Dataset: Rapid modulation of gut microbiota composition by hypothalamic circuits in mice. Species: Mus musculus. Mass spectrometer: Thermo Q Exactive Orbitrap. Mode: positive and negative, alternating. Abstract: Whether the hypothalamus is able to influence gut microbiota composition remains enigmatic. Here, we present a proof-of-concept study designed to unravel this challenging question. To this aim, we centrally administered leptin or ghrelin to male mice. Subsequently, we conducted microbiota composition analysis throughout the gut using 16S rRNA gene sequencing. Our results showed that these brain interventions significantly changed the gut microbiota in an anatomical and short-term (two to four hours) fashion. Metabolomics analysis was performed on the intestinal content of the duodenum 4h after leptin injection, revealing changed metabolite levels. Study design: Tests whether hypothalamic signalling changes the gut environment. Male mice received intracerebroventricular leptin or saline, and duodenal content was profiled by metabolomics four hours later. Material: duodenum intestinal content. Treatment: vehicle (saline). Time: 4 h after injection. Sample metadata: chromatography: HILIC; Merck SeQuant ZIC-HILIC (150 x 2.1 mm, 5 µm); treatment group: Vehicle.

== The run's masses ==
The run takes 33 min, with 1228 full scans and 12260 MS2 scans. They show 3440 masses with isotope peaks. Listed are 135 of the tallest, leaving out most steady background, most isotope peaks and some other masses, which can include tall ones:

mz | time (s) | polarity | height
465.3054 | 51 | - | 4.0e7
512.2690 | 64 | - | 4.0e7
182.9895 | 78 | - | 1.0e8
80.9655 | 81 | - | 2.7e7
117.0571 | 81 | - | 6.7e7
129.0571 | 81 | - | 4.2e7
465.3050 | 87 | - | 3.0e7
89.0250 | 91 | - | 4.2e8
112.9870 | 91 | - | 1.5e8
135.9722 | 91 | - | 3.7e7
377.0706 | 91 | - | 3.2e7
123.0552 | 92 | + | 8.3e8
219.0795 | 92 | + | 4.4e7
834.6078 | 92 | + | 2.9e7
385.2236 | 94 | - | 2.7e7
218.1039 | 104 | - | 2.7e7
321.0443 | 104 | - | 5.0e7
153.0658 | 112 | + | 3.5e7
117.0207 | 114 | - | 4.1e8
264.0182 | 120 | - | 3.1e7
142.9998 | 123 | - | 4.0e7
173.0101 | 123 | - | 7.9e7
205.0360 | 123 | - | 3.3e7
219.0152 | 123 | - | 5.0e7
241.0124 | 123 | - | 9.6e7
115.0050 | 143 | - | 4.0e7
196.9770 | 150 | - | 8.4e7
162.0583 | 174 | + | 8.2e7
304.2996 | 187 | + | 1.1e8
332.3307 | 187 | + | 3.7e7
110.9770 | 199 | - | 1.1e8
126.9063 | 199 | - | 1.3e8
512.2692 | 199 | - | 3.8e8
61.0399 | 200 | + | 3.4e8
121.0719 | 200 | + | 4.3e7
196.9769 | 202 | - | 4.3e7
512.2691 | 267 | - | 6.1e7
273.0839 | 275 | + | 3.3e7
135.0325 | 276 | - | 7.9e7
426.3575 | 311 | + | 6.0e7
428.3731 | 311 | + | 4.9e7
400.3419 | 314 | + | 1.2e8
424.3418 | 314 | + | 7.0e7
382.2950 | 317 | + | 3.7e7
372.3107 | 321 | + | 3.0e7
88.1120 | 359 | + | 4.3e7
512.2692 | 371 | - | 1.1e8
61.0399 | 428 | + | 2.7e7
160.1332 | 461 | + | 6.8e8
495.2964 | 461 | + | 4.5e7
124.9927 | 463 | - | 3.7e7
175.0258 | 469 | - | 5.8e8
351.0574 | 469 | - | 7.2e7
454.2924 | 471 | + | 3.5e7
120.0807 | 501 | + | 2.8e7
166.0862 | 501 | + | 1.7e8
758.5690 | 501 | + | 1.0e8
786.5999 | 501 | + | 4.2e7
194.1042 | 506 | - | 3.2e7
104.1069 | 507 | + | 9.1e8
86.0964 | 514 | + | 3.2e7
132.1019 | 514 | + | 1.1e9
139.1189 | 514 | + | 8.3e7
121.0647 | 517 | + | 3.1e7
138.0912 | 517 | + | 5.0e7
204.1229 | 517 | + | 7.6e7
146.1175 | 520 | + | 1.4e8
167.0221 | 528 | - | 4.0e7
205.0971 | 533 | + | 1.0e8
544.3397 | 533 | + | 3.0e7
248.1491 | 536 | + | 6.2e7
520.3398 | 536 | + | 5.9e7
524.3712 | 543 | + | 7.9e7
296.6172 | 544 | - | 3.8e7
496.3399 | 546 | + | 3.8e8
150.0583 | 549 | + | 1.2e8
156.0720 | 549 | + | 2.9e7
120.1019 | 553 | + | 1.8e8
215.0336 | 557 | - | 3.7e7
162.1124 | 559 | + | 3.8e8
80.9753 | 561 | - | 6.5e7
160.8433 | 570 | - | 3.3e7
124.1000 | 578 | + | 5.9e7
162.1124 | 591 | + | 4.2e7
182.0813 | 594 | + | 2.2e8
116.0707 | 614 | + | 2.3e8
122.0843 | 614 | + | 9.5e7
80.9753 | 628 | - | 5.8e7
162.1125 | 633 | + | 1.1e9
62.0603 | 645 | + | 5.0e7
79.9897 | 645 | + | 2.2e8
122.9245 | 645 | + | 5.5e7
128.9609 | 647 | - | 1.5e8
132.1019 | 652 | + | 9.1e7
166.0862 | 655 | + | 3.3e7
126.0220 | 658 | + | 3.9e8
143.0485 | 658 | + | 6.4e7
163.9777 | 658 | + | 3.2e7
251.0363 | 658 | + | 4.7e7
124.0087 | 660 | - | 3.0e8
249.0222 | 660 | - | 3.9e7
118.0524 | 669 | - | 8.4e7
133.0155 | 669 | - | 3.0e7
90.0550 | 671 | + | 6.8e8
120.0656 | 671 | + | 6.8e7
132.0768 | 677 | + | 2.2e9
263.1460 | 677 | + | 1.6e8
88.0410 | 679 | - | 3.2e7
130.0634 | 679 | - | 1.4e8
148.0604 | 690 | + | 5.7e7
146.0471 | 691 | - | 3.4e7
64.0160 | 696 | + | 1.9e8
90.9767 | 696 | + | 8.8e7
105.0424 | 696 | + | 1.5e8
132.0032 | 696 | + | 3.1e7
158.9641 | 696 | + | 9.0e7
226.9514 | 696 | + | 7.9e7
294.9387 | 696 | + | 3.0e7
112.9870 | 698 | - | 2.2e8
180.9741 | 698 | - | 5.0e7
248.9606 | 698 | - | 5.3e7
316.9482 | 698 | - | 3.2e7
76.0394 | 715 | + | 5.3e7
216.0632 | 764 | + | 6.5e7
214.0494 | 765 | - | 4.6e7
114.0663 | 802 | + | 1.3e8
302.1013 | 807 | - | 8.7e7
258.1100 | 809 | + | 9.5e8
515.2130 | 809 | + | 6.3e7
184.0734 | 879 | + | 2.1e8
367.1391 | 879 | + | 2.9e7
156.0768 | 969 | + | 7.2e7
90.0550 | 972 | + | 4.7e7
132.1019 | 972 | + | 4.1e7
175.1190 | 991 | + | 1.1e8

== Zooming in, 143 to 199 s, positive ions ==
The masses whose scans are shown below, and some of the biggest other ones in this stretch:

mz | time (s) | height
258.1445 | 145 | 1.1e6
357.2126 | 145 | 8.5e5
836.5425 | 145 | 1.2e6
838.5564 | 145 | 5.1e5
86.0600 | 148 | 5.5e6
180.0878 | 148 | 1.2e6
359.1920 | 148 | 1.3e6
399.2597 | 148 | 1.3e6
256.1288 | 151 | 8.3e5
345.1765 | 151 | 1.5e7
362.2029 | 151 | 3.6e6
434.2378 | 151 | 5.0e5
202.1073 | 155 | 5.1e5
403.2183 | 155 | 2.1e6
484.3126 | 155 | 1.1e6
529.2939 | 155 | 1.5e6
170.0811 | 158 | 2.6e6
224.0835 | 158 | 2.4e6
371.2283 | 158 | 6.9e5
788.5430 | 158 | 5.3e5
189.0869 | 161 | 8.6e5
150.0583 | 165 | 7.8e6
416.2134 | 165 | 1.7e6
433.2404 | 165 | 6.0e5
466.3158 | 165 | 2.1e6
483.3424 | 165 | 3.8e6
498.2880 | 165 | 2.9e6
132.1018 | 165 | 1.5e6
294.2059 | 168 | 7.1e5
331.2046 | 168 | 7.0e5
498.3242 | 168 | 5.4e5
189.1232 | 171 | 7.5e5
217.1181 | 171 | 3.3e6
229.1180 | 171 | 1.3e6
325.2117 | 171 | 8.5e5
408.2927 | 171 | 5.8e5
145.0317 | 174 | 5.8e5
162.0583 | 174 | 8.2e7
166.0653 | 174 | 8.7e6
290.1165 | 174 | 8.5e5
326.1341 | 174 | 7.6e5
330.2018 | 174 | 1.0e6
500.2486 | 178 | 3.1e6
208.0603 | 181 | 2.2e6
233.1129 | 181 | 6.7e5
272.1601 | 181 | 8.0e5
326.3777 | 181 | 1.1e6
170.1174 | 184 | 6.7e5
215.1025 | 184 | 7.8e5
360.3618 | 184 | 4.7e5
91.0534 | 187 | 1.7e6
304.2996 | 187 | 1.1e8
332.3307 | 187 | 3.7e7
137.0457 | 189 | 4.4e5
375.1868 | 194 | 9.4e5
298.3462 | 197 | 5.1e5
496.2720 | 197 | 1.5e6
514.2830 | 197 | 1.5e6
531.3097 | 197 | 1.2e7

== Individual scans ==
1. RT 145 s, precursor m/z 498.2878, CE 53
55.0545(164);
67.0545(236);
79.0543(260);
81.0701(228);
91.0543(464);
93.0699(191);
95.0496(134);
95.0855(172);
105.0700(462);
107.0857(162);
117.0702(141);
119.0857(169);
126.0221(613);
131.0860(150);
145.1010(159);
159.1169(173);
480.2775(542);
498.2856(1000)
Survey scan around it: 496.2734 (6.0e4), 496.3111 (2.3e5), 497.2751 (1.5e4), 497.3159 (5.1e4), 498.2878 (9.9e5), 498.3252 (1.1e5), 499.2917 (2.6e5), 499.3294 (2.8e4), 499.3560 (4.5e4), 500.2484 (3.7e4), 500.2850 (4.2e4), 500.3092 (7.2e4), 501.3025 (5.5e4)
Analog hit: Tauro-Obeticholic acid | CCC1C(O)C2C3CCC(C(C)CCC(=O)NCCS(=O)(=O)O)C3(C)CCC2C2(C)CCC(O)CC12 | [M+H]+ | delta -30.0470 | -C2H6. 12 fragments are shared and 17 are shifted. Ion C26H44NO6S+, neutral C26H43NO6S. The scaffold is a hypothesis.
Peaks:
- 55.0545 C4H7+
- 67.0545 C5H7+
- 79.0543 C6H7+
- 81.0701 C6H9+
- 91.0543 C7H7+
- 93.0699 C7H9+
- 95.0855 C7H11+
- 105.0700 C8H9+
- 107.0857 C8H11+
- 117.0702 C9H9+
- 119.0857 C9H11+
- 126.0221 C2H8NO3S+
- 131.0860 C10H11+
- 145.1010 C11H13+
- 159.1169 C12H15+
- 498.2856 precursor

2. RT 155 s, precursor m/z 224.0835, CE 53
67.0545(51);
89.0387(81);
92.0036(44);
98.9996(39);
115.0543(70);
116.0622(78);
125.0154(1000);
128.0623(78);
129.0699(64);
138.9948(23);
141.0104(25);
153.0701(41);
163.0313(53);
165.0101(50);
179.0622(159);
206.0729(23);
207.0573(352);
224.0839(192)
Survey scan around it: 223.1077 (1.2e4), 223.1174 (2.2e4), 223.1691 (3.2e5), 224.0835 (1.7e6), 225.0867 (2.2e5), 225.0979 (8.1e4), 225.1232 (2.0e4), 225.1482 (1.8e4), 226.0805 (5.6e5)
C12H14ClNO, [M+H]+: Norketamine or an isomer (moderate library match). NC1(c2ccccc2Cl)CCCCC1=O. Class: Benzenoids / Benzene and substituted derivatives.
Peaks:
- 67.0545 C5H7+
- 115.0543 C9H7+
- 125.0154 C7H6Cl+ (C5H9NO lost)
- 129.0699 C10H9+ (C2H6ClNO lost)
- 138.9948 C7H4ClO+ (C5H11N lost)
- 141.0104 C7H6ClO+ (C5H9N lost)
- 163.0313 C10H8Cl+ (C2H7NO lost)
- 165.0101 C9H6ClO+ (C3H9N lost)
- 179.0622 C11H12Cl+ (CH3NO lost)
- 206.0729 C12H13ClN+ (H2O lost)
- 207.0573 C12H12ClO+ (NH3 lost)
- 224.0839 precursor

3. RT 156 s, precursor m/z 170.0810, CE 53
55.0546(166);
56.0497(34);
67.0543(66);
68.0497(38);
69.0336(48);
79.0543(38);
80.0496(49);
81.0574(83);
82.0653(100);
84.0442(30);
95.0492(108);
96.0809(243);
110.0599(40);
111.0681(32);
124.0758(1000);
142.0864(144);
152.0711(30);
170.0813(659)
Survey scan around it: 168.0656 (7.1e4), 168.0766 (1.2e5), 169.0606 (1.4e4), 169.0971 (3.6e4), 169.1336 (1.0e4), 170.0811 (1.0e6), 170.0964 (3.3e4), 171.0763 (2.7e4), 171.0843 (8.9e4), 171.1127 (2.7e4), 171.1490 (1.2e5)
Ion formula C8H12NO3+; adduct and structure open. Confidence 1.00.
Peaks:
- 55.0546 C4H7+
- 67.0543 C5H7+
- 69.0336 C4H5O+
- 80.0496 C5H6N+ (C3H6O3 lost)
- 82.0653 C5H8N+ (C3H4O3 lost)
- 95.0492 C6H7O+ (C2H5NO2 lost)
- 96.0809 C6H10N+ (C2H2O3 lost)
- 110.0599 C6H8NO+ (C2H4O2 lost)
- 124.0758 C7H10NO+ (CH2O2 lost)
- 142.0864 C7H12NO2+ (CO lost)
- 170.0813 precursor

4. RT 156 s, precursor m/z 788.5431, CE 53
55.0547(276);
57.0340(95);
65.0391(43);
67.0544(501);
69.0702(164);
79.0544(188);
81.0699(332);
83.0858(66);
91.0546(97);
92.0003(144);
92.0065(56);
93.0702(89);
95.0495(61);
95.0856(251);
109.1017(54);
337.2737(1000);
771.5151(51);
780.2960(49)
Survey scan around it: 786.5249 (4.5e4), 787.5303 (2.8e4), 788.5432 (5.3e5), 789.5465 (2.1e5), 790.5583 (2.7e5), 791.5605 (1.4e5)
Ion formula C42H79NO10P+; adduct and structure open. Confidence 0.99. Class: Glycerophospholipids.
Peaks:
- 55.0547 C4H7+
- 57.0340 C3H5O+
- 65.0391 C5H5+
- 67.0544 C5H7+
- 69.0702 C5H9+
- 79.0544 C6H7+
- 81.0699 C6H9+
- 83.0858 C6H11+
- 91.0546 C7H7+
- 93.0702 C7H9+
- 95.0495 C6H7O+
- 95.0856 C7H11+
- 109.1017 C8H13+
- 337.2737 C21H37O3+

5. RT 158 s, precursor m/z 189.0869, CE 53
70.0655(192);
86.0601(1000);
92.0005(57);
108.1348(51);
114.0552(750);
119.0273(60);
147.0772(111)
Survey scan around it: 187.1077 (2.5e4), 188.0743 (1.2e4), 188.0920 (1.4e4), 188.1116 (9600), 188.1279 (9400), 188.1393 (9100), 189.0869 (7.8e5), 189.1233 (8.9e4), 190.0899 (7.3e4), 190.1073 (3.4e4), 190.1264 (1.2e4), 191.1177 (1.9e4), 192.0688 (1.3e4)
Ion C7H13N2O4+, likely [M+H]+ of C7H12N2O4; structure open. Confidence 1.00. Class: Carboxylic acids and derivatives.
Peaks:
- 70.0655 C4H8N+
- 86.0601 C4H8NO+
- 114.0552 C5H8NO2+ (C2H5NO2 lost)
- 147.0772 C5H11N2O3+ (C2H2O lost)
Possible structures for C7H12N2O4 [M+H]+ (probability):
- 0.16 2-[[(2R)-2-acetamidopropanoyl]amino]acetic acid, CC(=O)NC(C)C(=O)NCC(=O)O
- 0.84 other

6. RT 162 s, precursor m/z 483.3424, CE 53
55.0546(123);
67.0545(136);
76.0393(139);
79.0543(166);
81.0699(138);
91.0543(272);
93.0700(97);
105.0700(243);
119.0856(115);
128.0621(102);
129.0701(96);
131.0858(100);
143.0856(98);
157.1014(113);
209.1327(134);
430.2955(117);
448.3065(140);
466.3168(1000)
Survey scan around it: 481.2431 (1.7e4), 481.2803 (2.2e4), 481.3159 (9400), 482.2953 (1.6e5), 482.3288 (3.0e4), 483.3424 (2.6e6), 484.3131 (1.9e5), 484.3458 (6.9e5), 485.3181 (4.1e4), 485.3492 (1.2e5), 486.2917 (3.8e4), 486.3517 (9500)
Likely glycocholic acid, CC(CCC(=O)NCC(=O)O)C1CCC2C3C(O)CC4CC(O)CCC4(C)C3CC(O)C12C or a close isomer (C26H43NO6, [M+NH4]+). Confidence 0.82. Class: Steroids and steroid derivatives.
Peaks:
- 55.0546 C4H7+
- 67.0545 C5H7+
- 76.0393 C2H6NO2+
- 79.0543 C6H7+
- 81.0699 C6H9+
- 91.0543 C7H7+
- 93.0700 C7H9+
- 105.0700 C8H9+
- 119.0856 C9H11+
- 128.0621 C10H8+•
- 129.0701 C10H9+
- 131.0858 C10H11+
- 143.0856 C11H11+
- 157.1014 C12H13+
- 209.1327 C16H17+
- 430.2955 C26H40NO4+ (2 H2O + NH3 lost)
- 448.3065 C26H42NO5+ (H2O + NH3 lost)
- 466.3168 C26H44NO6+ (NH3 lost)
Possible structures for C26H43NO6 [M+NH4]+ (probability):
- 0.16 glycocholic acid, CC(CCC(=O)NCC(=O)O)C1CCC2C3C(O)CC4CC(O)CCC4(C)C3CC(O)C12C
- 0.15 CC(CCC(=O)O)C1CCC2C3C(O)CC4CC(NCC(=O)O)CCC4(C)C3CC(O)C12C
- 0.03 glycohyocholic acid, CC(CCC(=O)NCC(=O)O)C1CCC2C3C(O)C(O)C4CC(O)CCC4(C)C3CCC12C
- 0.66 other

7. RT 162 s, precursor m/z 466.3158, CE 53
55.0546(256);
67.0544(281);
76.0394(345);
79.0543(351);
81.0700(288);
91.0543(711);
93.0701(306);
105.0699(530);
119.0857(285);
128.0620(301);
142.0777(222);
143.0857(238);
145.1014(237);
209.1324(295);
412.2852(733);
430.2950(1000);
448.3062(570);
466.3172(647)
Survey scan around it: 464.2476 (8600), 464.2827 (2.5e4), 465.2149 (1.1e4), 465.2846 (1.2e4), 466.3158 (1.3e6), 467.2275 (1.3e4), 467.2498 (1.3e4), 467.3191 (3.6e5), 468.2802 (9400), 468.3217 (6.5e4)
Elutes with scan 6, and the two masses fit one molecule, C26H43NO6, as [M+NH4]+ there and [M+H]+ here. Formula C26H43NO6, ion [M+H]+. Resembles glycocholic acid (CC(CCC(=O)NCC(=O)O)C1CCC2C3C(O)CC4CC(O)CCC4(C)C3CC(O)C12C) but not peak for peak; possibly an isomer. (Lipids and lipid-like molecules / Steroids and steroid derivatives).
Peaks:
- 55.0546 C4H7+
- 67.0544 C5H7+
- 76.0394 C2H6NO2+
- 79.0543 C6H7+
- 81.0700 C6H9+
- 91.0543 C7H7+
- 93.0701 C7H9+
- 105.0699 C8H9+
- 119.0857 C9H11+
- 143.0857 C11H11+
- 145.1014 C11H13+
- 209.1324 C16H17+
- 412.2852 C26H38NO3+ (3 H2O lost)
- 430.2950 C26H40NO4+ (2 H2O lost)
- 448.3062 C26H42NO5+ (H2O lost)
- 466.3172 precursor

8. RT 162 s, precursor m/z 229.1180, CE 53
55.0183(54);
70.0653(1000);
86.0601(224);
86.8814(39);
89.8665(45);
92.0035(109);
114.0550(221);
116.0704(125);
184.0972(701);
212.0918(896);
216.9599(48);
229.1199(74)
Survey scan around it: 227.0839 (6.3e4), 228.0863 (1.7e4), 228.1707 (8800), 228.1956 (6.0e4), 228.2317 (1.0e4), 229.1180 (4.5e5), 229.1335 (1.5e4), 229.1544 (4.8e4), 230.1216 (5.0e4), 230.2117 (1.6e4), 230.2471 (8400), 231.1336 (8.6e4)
Ion C10H17N2O4+, likely [M+H]+ of C10H16N2O4; structure open. Confidence 0.98. Class: Carboxylic acids and derivatives.
Peaks:
- 55.0183 C3H3O+
- 70.0653 C4H8N+
- 86.0601 C4H8NO+
- 114.0550 C5H8NO2+
- 116.0704 C5H10NO2+
- 184.0972 C9H14NO3+ (CH3NO lost)
- 212.0918 C10H14NO4+ (NH3 lost)
- 229.1199 precursor
Possible structures for C10H16N2O4 [M+H]+ (probability):
- 0.21 NC(=O)CCCC(=O)N1CCCC1C(=O)O (in silico)
- 0.79 other

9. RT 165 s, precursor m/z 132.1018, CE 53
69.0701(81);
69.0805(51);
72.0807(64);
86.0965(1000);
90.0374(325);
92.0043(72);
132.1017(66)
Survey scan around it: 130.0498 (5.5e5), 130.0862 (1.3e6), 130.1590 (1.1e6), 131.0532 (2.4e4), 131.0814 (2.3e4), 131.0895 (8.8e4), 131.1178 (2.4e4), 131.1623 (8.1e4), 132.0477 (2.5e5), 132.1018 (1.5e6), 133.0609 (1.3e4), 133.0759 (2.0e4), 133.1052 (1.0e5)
Ion C6H14NO2+, likely [M+H]+ of C6H13NO2; structure open. Confidence 0.95. Class: Carboxylic acids and derivatives.
Peaks:
- 69.0701 C5H9+ (CH5NO2 lost)
- 72.0807 C4H10N+ (C2H4O2 lost)
- 86.0965 C5H12N+ (CH2O2 lost)
- 132.1017 precursor
Possible structures for C6H13NO2 [M+H]+ (probability):
- 0.30 Leucine, CC(C)CC(N)C(=O)O
- 0.03 Norleucine, CCCCC(N)C(=O)O
- 0.67 other

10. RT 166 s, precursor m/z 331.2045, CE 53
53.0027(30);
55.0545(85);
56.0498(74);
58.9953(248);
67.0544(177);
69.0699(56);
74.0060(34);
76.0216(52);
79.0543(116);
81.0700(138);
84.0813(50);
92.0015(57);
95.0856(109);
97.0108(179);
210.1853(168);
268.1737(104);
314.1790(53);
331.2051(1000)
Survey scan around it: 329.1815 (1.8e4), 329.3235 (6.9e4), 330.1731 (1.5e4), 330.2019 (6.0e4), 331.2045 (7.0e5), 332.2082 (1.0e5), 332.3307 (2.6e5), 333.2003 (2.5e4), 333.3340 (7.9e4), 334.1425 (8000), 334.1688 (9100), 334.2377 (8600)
Ion C16H31N2O3S+, likely [M+H]+ of C16H30N2O3S; structure open. Confidence 0.79.
Peaks:
- 53.0027 C3HO+
- 55.0545 C4H7+
- 56.0498 C3H6N+
- 58.9953 C2H3S+
- 67.0544 C5H7+
- 69.0699 C5H9+
- 74.0060 C2H4NS+
- 76.0216 C2H6NS+
- 79.0543 C6H7+
- 81.0700 C6H9+
- 84.0813 C5H10N+
- 92.0015 C4N2O+•
- 95.0856 C7H11+
- 97.0108 C5H5S+
- 210.1853 C13H24NO+
- 268.1737 C15H26NOS+ (CH5NO2 lost)
- 314.1790 C16H28NO3S+ (NH3 lost)
- 331.2051 precursor

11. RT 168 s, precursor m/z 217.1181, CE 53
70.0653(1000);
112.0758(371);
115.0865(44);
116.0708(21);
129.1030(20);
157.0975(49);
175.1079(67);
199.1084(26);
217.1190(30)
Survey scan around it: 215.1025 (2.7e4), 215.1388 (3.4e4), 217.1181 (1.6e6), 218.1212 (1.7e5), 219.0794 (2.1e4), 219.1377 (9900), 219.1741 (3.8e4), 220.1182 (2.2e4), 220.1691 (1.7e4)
[M+H]+, C9H16N2O4, CC(=O)NCCCC(NC(C)=O)C(=O)O, 2,5-Bis(acetylamino)pentanoic acid [level 2]. (Organic acids and derivatives > Carboxylic acids and derivatives).
Peaks:
- 70.0653 C4H8N+
- 112.0758 C6H10NO+
- 115.0865 C5H11N2O+
- 116.0708 C5H10NO2+
- 129.1030 C6H13N2O+ (C3H4O3 lost)
- 157.0975 C7H13N2O2+ (C2H4O2 lost)
- 175.1079 C7H15N2O3+ (C2H2O lost)
- 199.1084 C9H15N2O3+ (H2O lost)
- 217.1190 precursor

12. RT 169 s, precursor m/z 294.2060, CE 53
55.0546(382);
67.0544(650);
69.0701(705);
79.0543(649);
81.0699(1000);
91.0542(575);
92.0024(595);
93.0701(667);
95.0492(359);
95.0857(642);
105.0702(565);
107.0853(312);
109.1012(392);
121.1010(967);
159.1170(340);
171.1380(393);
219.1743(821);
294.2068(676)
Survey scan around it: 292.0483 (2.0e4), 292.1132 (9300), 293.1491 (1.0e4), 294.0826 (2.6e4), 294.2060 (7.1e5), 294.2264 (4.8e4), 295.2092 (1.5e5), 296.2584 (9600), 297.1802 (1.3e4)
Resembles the [M+H]+ spectrum of FA 18:3 amide of glycine (m/z 336.2533); the precursor differs by -C3H6. 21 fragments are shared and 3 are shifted. Formula C17H27NO3, [M+H]+. The link is tentative.
Peaks:
- 55.0546 C4H7+
- 67.0544 C5H7+
- 69.0701 C5H9+
- 79.0543 C6H7+
- 81.0699 C6H9+
- 91.0542 C7H7+
- 93.0701 C7H9+
- 95.0492 C6H7O+
- 95.0857 C7H11+
- 105.0702 C8H9+
- 107.0853 C8H11+
- 109.1012 C8H13+
- 121.1010 C9H13+
- 159.1170 C12H15+
- 219.1743 C15H23O+ (C2H5NO2 lost)
- 294.2068 precursor

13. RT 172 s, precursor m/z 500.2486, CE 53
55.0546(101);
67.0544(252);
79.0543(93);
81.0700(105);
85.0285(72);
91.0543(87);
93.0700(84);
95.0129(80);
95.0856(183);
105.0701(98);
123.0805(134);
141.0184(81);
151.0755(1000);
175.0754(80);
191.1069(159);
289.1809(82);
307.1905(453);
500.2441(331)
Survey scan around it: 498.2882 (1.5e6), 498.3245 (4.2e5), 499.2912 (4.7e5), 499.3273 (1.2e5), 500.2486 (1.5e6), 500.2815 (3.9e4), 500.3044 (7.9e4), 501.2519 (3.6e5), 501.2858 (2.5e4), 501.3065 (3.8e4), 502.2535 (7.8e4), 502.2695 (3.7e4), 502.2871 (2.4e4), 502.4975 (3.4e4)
Ion C24H38NO10+, likely [M+NH4]+ of C24H34O10; structure open. Confidence 0.97.
Peaks:
- 55.0546 C4H7+
- 67.0544 C5H7+
- 79.0543 C6H7+
- 81.0700 C6H9+
- 85.0285 C4H5O2+
- 91.0543 C7H7+
- 93.0700 C7H9+
- 95.0129 C5H3O2+
- 95.0856 C7H11+
- 105.0701 C8H9+
- 123.0805 C8H11O+
- 141.0184 C6H5O4+
- 151.0755 C9H11O2+
- 175.0754 C11H11O2+
- 191.1069 C12H15O2+
- 289.1809 C18H25O3+
- 307.1905 C18H27O4+
- 500.2441 precursor

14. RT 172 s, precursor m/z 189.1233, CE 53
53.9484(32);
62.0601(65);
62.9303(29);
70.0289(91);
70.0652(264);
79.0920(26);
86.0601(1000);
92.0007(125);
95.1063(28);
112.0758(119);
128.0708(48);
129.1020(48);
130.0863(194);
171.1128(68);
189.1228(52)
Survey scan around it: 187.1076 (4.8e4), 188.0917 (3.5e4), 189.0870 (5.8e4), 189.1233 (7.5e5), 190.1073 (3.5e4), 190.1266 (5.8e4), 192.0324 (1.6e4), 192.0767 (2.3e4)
Ion C8H17N2O3+, likely [M+H]+ of C8H16N2O3; structure open. Confidence 0.77.
Peaks:
- 62.0601 C2H8NO+
- 70.0289 C3H4NO+
- 70.0652 C4H8N+
- 86.0601 C4H8NO+
- 112.0758 C6H10NO+ (C2H7NO2 lost)
- 128.0708 C6H10NO2+ (C2H7NO lost)
- 129.1020 C6H13N2O+ (C2H4O2 lost)
- 130.0863 C6H12NO2+ (C2H5NO lost)
- 171.1128 C8H15N2O2+ (H2O lost)
- 189.1228 precursor
Possible structures for C8H16N2O3 [M+H]+ (probability):
- 0.19 N-[2-[acetyl(2-hydroxyethyl)amino]ethyl]acetamide, CC(=O)NCCN(CCO)C(C)=O
- 0.06 CC(=O)NCCCC(=O)NCCO (in silico)
- 0.75 other

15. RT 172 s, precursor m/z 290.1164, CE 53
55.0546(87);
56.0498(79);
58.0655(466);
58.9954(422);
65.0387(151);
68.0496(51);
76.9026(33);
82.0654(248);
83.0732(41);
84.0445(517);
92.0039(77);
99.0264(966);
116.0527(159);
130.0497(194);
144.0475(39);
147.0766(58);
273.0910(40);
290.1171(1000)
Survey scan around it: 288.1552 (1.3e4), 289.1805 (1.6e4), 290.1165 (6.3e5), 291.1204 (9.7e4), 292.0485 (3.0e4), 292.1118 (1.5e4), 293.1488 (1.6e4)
Best formula C11H19N3O4S as [M+H]+; not identified further.
Peaks:
- 55.0546 C4H7+
- 56.0498 C3H6N+
- 58.0655 C3H8N+
- 58.9954 C2H3S+
- 65.0387 C5H5+
- 68.0496 C4H6N+
- 82.0654 C5H8N+
- 84.0445 C4H6NO+
- 99.0264 C5H7S+
- 116.0527 C5H10NS+
- 130.0497 C5H8NO3+
- 147.0766 C5H11N2O3+
- 273.0910 C11H17N2O4S+ (NH3 lost)
- 290.1171 precursor

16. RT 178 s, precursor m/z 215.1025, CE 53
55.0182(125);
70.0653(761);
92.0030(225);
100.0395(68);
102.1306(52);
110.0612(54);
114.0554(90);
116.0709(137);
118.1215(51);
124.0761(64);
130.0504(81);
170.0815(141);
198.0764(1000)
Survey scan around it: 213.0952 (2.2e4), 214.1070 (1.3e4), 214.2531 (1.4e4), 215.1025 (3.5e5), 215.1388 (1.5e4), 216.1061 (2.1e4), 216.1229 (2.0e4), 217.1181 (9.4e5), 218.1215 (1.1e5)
Ion formula C9H15N2O4+; adduct and structure open. Confidence 1.00. Class: Carboxylic acids and derivatives.
Peaks:
- 55.0182 C3H3O+
- 70.0653 C4H8N+
- 100.0395 C4H6NO2+
- 114.0554 C5H8NO2+
- 116.0709 C5H10NO2+ (C4H5NO2 lost)
- 124.0761 C7H10NO+ (C2H5NO3 lost)
- 130.0504 C5H8NO3+ (C4H7NO lost)
- 170.0815 C8H12NO3+ (CH3NO lost)
- 198.0764 C9H12NO4+ (NH3 lost)

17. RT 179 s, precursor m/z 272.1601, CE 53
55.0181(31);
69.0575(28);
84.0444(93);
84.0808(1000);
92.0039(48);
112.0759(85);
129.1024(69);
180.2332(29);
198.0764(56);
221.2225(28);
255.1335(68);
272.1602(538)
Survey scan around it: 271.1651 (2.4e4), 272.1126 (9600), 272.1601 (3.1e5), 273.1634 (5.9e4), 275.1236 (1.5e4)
Formula only (level 4): C12H21N3O4, [M+H]+.
Peaks:
- 84.0444 C4H6NO+
- 84.0808 C5H10N+
- 112.0759 C6H10NO+
- 129.1024 C6H13N2O+
- 198.0764 C9H12NO4+ (C3H10N2 lost)
- 255.1335 C12H19N2O4+ (NH3 lost)
- 272.1602 precursor

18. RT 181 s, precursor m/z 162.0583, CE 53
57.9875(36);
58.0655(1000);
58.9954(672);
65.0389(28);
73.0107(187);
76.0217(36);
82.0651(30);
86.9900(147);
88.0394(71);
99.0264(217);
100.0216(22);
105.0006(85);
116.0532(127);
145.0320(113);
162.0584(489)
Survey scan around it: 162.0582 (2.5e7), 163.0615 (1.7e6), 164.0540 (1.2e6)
Ion formula C6H12NO2S+; adduct and structure open. Confidence 1.00. Class: Carboxylic acids and derivatives.
Peaks:
- 58.0655 C3H8N+
- 58.9954 C2H3S+
- 73.0107 C3H5S+ (C3H7NO2 lost)
- 86.9900 C3H3OS+ (C3H9NO lost)
- 88.0394 C3H6NO2+ (C3H6S lost)
- 99.0264 C5H7S+ (CH5NO2 lost)
- 105.0006 C3H5O2S+ (C3H7N lost)
- 116.0532 C5H10NS+ (CH2O2 lost)
- 145.0320 C6H9O2S+ (NH3 lost)
- 162.0584 precursor

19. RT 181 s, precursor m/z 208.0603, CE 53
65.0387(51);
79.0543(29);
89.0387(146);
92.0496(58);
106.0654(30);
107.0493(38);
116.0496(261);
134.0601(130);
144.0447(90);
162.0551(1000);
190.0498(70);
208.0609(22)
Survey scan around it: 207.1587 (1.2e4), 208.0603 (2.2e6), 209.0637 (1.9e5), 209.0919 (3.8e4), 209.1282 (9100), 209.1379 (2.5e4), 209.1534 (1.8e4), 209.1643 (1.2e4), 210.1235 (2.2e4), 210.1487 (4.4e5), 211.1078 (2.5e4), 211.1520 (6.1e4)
Ion C10H10NO4+, likely [M+H]+ of C10H9NO4; structure open. Confidence 0.97. Class: Indoles and derivatives.
Peaks:
- 65.0387 C5H5+
- 89.0387 C7H5+
- 92.0496 C6H6N+
- 116.0496 C8H6N+ (C2H4O4 lost)
- 134.0601 C8H8NO+ (C2H2O3 lost)
- 144.0447 C9H6NO+ (CH2O2 + H2O lost)
- 162.0551 C9H8NO2+ (CH2O2 lost)
- 190.0498 C10H8NO3+ (H2O lost)
- 208.0609 precursor
Possible structures for C10H9NO4 [M+H]+ (probability):
- 0.14 2-(7-hydroxy-2-oxo-1,3-dihydroindol-3-yl)acetic acid, O=C(O)CC1C(=O)Nc2c(O)cccc21
- 0.05 2-(6-hydroxy-2-oxo-1,3-dihydroindol-3-yl)acetic acid, O=C(O)CC1C(=O)Nc2cc(O)ccc21
- 0.03 2-(5-hydroxy-2-oxo-1,3-dihydroindol-3-yl)acetic acid, O=C(O)CC1C(=O)Nc2ccc(O)cc21 (in silico)
- 0.78 other

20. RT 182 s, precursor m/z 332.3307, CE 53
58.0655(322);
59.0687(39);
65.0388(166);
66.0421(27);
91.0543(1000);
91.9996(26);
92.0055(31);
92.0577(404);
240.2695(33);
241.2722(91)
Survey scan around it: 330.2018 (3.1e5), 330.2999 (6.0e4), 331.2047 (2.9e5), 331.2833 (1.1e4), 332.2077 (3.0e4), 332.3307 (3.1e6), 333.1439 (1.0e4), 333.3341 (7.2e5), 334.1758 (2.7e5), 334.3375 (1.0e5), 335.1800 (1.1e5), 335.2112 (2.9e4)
[M]+ of C23H42N: Benzyl-dimethyl-tetradecylammonium, CCCCCCCCCCCCCC[N+](C)(C)Cc1ccccc1, or an isomer much like it. Confidence 0.95. Class: Benzene and substituted derivatives.
Peaks:
- 58.0655 C3H8N+
- 65.0388 C5H5+
- 91.0543 C7H7+

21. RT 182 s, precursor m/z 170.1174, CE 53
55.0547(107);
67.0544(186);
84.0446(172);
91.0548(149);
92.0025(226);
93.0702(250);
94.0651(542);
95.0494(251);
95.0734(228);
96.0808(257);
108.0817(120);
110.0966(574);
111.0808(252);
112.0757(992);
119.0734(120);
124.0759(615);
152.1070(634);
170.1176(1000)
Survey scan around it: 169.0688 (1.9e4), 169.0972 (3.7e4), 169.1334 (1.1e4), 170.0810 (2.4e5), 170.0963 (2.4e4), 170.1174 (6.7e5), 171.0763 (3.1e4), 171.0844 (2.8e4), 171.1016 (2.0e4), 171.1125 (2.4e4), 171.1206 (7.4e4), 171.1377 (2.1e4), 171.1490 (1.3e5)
Ion formula C9H16NO2+; adduct and structure open. Confidence 0.99.
Peaks:
- 55.0547 C4H7+
- 67.0544 C5H7+
- 84.0446 C4H6NO+ (C5H10O lost)
- 91.0548 C7H7+
- 93.0702 C7H9+ (C2H7NO2 lost)
- 94.0651 C6H8N+ (C3H8O2 lost)
- 95.0494 C6H7O+ (C3H9NO lost)
- 96.0808 C6H10N+ (C3H6O2 lost)
- 108.0817 C7H10N+ (C2H6O2 lost)
- 110.0966 C7H12N+ (C2H4O2 lost)
- 111.0808 C7H11O+ (C2H5NO lost)
- 112.0757 C6H10NO+ (C3H6O lost)
- 119.0734 C8H9N+•
- 124.0759 C7H10NO+ (C2H6O lost)
- 152.1070 C9H14NO+ (H2O lost)
- 170.1176 precursor

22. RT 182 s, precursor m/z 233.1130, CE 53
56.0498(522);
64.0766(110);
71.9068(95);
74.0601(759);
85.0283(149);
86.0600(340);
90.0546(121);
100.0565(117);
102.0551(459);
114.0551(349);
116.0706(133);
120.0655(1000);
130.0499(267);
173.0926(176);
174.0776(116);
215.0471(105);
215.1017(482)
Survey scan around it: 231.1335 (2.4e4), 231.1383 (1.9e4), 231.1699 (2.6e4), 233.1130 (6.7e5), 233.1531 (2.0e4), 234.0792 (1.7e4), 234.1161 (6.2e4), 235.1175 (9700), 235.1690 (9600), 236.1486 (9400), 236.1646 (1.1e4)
Ion C9H17N2O5+, likely [M+H]+ of C9H16N2O5; structure open. Confidence 0.98. Class: Carboxylic acids and derivatives.
Peaks:
- 56.0498 C3H6N+
- 74.0601 C3H8NO+
- 85.0283 C4H5O2+
- 86.0600 C4H8NO+
- 90.0546 C3H8NO2+
- 102.0551 C4H8NO2+
- 114.0551 C5H8NO2+
- 116.0706 C5H10NO2+
- 120.0655 C4H10NO3+
- 130.0499 C5H8NO3+
- 173.0926 C7H13N2O3+ (C2H4O2 lost)
Possible structures for C9H16N2O5 [M+H]+ (probability):
- 0.14 2-[[(2S)-2-acetamidopropanoyl]amino]-3-hydroxybutanoic acid, CC(=O)NC(C)C(=O)NC(C(=O)O)C(C)O (in silico)
- 0.06 2-(2-acetamidopropanoylamino)-4-hydroxybutanoic acid, CC(=O)NC(C)C(=O)NC(CCO)C(=O)O
- 0.80 other

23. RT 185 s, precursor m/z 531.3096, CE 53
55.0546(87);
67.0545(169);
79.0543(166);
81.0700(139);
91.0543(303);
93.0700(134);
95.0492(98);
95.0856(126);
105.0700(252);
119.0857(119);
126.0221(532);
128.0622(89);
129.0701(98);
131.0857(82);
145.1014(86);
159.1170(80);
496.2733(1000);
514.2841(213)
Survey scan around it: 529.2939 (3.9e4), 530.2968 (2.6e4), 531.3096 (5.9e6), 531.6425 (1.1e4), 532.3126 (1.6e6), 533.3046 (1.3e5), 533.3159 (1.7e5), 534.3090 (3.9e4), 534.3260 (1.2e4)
Tentative composition C26H47N2O7S+. This ion alone may not settle the call. Confidence 0.74.
Peaks:
- 55.0546 C4H7+
- 67.0545 C5H7+
- 79.0543 C6H7+
- 81.0700 C6H9+
- 91.0543 C7H7+
- 93.0700 C7H9+
- 95.0492 C6H7O+
- 95.0856 C7H11+
- 105.0700 C8H9+
- 119.0857 C9H11+
- 126.0221 C2H8NO3S+
- 129.0701 C10H9+
- 131.0857 C10H11+
- 145.1014 C11H13+
- 159.1170 C12H15+
- 496.2733 C26H42NO6S+ (H2O + NH3 lost)
- 514.2841 C26H44NO7S+ (NH3 lost)

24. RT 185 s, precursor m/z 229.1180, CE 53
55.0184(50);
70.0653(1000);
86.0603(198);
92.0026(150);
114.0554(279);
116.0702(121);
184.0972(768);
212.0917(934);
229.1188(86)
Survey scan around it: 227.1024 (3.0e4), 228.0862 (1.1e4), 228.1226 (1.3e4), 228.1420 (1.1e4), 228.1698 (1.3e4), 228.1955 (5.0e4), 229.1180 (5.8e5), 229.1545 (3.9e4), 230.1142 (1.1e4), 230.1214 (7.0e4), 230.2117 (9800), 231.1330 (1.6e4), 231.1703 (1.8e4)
Ion C10H17N2O4+, likely [M+H]+ of C10H16N2O4; structure open. Confidence 0.98. Class: Carboxylic acids and derivatives.
Peaks:
- 55.0184 C3H3O+
- 70.0653 C4H8N+
- 86.0603 C4H8NO+
- 114.0554 C5H8NO2+
- 116.0702 C5H10NO2+
- 184.0972 C9H14NO3+ (CH3NO lost)
- 212.0917 C10H14NO4+ (NH3 lost)
- 229.1188 precursor
Possible structures for C10H16N2O4 [M+H]+ (probability):
- 0.21 NC(=O)CCCC(=O)N1CCCC1C(=O)O (in silico)
- 0.79 other

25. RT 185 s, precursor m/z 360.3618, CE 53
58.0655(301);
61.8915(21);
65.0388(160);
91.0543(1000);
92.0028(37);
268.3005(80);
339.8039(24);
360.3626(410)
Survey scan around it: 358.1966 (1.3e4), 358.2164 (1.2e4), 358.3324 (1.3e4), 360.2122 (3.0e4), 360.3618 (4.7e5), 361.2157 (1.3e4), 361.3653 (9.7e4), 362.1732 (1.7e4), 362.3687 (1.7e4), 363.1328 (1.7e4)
[M]+ of C25H46N: Cetalkonium, CCCCCCCCCCCCCCCC[N+](C)(C)Cc1ccccc1, or an isomer much like it. Confidence 0.95. Class: Benzene and substituted derivatives.
Peaks:
- 58.0655 C3H8N+
- 65.0388 C5H5+
- 91.0543 C7H7+
- 268.3005 C18H38N+ (C7H8 lost)
- 360.3626 precursor

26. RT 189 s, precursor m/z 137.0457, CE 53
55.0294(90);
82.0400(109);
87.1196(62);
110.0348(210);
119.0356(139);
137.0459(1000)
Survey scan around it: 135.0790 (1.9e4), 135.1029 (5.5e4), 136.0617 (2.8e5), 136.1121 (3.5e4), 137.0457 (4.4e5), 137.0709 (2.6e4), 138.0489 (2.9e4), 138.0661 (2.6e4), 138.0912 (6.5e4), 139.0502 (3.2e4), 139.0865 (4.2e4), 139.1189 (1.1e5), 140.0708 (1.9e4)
Ion C5H5N4O+, likely [M+H]+ of C5H4N4O; structure open. Confidence 0.86.
Peaks:
- 55.0294 C2H3N2+ (C3H2N2O lost)
- 82.0400 C3H4N3+ (C2HNO lost)
- 110.0348 C4H4N3O+ (HCN lost)
- 119.0356 C5H3N4+ (H2O lost)
- 137.0459 precursor
Possible structures for C5H4N4O [M+H]+ (probability):
- 0.34 Hypoxanthine, Oc1ncnc2nc[nH]c12
- 0.14 Allopurinol, Oc1ncnc2n[nH]cc12
- 0.06 8H-purin-2-ol, Oc1ncc2c(n1)=NCN=2
- 0.46 other

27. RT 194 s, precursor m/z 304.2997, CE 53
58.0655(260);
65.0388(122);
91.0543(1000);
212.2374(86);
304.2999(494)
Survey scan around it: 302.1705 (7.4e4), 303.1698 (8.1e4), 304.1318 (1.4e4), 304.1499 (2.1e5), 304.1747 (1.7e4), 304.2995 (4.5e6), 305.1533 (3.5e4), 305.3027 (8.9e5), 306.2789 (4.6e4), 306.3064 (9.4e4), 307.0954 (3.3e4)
[M]+ of C21H38N: Benzododecinium, CCCCCCCCCCCC[N+](C)(C)Cc1ccccc1, or an isomer much like it. Confidence 0.97. Class: Benzene and substituted derivatives.
Peaks:
- 58.0655 C3H8N+
- 65.0388 C5H5+
- 91.0543 C7H7+
- 212.2374 C14H30N+ (C7H8 lost)
- 304.2999 precursor

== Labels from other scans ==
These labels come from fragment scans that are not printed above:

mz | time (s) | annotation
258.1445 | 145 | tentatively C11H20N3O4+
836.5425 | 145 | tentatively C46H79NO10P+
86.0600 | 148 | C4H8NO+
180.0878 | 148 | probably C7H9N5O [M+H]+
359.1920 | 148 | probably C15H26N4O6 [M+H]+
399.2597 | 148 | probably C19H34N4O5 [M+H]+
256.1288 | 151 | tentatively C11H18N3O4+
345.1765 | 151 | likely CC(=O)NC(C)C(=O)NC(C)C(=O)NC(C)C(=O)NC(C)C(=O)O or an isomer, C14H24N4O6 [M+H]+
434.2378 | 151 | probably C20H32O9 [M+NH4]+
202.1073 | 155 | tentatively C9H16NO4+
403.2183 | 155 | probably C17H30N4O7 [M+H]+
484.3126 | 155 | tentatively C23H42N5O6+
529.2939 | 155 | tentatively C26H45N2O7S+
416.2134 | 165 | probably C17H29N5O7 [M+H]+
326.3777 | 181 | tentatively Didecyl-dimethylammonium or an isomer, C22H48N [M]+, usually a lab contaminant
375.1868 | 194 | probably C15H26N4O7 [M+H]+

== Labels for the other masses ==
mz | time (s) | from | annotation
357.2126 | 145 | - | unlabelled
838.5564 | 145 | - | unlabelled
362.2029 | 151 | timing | probably [M+NH4]+ of the molecule that gives 345.1765 (C14H24N4O6)
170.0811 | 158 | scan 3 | C8H12NO3+
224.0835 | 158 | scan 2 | tentatively Norketamine or an isomer, C12H14ClNO [M+H]+
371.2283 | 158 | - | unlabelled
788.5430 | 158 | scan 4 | C42H79NO10P+
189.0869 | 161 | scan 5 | probably C7H12N2O4 [M+H]+
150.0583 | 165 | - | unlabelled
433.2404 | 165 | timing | probably [M+NH4]+ of the molecule that gives 416.2134 (C17H29N5O7)
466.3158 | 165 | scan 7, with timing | probably [M+H]+ of the molecule that gives 483.3424 (likely glycocholic acid or an isomer)
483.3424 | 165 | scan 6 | likely glycocholic acid or an isomer, C26H43NO6 [M+NH4]+
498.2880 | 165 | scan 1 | probably C26H43NO6S [M+H]+
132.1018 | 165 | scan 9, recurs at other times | probably C6H13NO2 [M+H]+ (perhaps background, or a peak's tail)
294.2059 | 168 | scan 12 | probably C17H27NO3 [M+H]+
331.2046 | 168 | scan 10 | probably C16H30N2O3S [M+H]+
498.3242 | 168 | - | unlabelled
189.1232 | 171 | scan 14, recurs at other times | probably C8H16N2O3 [M+H]+ (perhaps background, or a peak's tail)
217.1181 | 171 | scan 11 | putatively 2,5-Bis(acetylamino)pentanoic acid, C9H16N2O4 [M+H]+
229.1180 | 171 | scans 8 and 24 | probably C10H16N2O4 [M+H]+
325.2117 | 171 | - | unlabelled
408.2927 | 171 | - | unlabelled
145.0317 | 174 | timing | probably an in-source fragment of the molecule that gives 162.0583 (C6H12NO2S+)
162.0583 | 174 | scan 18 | C6H12NO2S+
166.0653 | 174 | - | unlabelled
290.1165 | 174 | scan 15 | probably C11H19N3O4S [M+H]+
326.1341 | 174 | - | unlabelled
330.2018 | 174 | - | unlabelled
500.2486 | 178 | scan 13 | probably C24H34O10 [M+NH4]+
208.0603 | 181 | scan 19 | probably C10H9NO4 [M+H]+
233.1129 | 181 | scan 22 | probably C9H16N2O5 [M+H]+
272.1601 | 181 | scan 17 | probably C12H21N3O4 [M+H]+
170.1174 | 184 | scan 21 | C9H16NO2+
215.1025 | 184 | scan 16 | C9H15N2O4+
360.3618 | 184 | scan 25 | Cetalkonium or an isomer, C25H46N [M]+, usually a lab contaminant
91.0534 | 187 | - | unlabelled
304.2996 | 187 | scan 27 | Benzododecinium or an isomer, C21H38N [M]+, usually a lab contaminant
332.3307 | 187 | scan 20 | Benzyl-dimethyl-tetradecylammonium or an isomer, C23H42N [M]+, usually a lab contaminant
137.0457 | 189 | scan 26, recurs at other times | probably C5H4N4O [M+H]+ (perhaps background, or a peak's tail)
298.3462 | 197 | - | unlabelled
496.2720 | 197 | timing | probably [M+H-H2O]+ of the molecule that gives 531.3097 (tentatively C26H43NO7S)
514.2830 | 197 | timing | probably [M+H]+ of the molecule that gives 531.3097 (tentatively C26H43NO7S)
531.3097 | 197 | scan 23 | tentatively C26H47N2O7S+, which with 514.2830 and 496.2720 fits [M+NH4]+ of C26H43NO7S

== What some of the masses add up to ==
- At 151 s, 2 masses probably come from one molecule, likely CC(=O)NC(C)C(=O)NC(C)C(=O)NC(C)C(=O)NC(C)C(=O)O or an isomer (C14H24N4O6): 345.1765 [M+H]+ and 362.2029 [M+NH4]+.
- At 165 s, 2 masses probably come from one molecule, likely glycocholic acid or an isomer (C26H43NO6): 483.3424 [M+NH4]+ and 466.3158 [M+H]+.
- At 165 s, 2 masses probably come from one molecule, C17H29N5O7: 416.2134 [M+H]+ and 433.2404 [M+NH4]+.
- At 197 s, 3 masses probably come from one molecule, C26H43NO7S: 531.3097 [M+NH4]+, 514.2830 [M+H]+ and 496.2720 [M+H-H2O]+.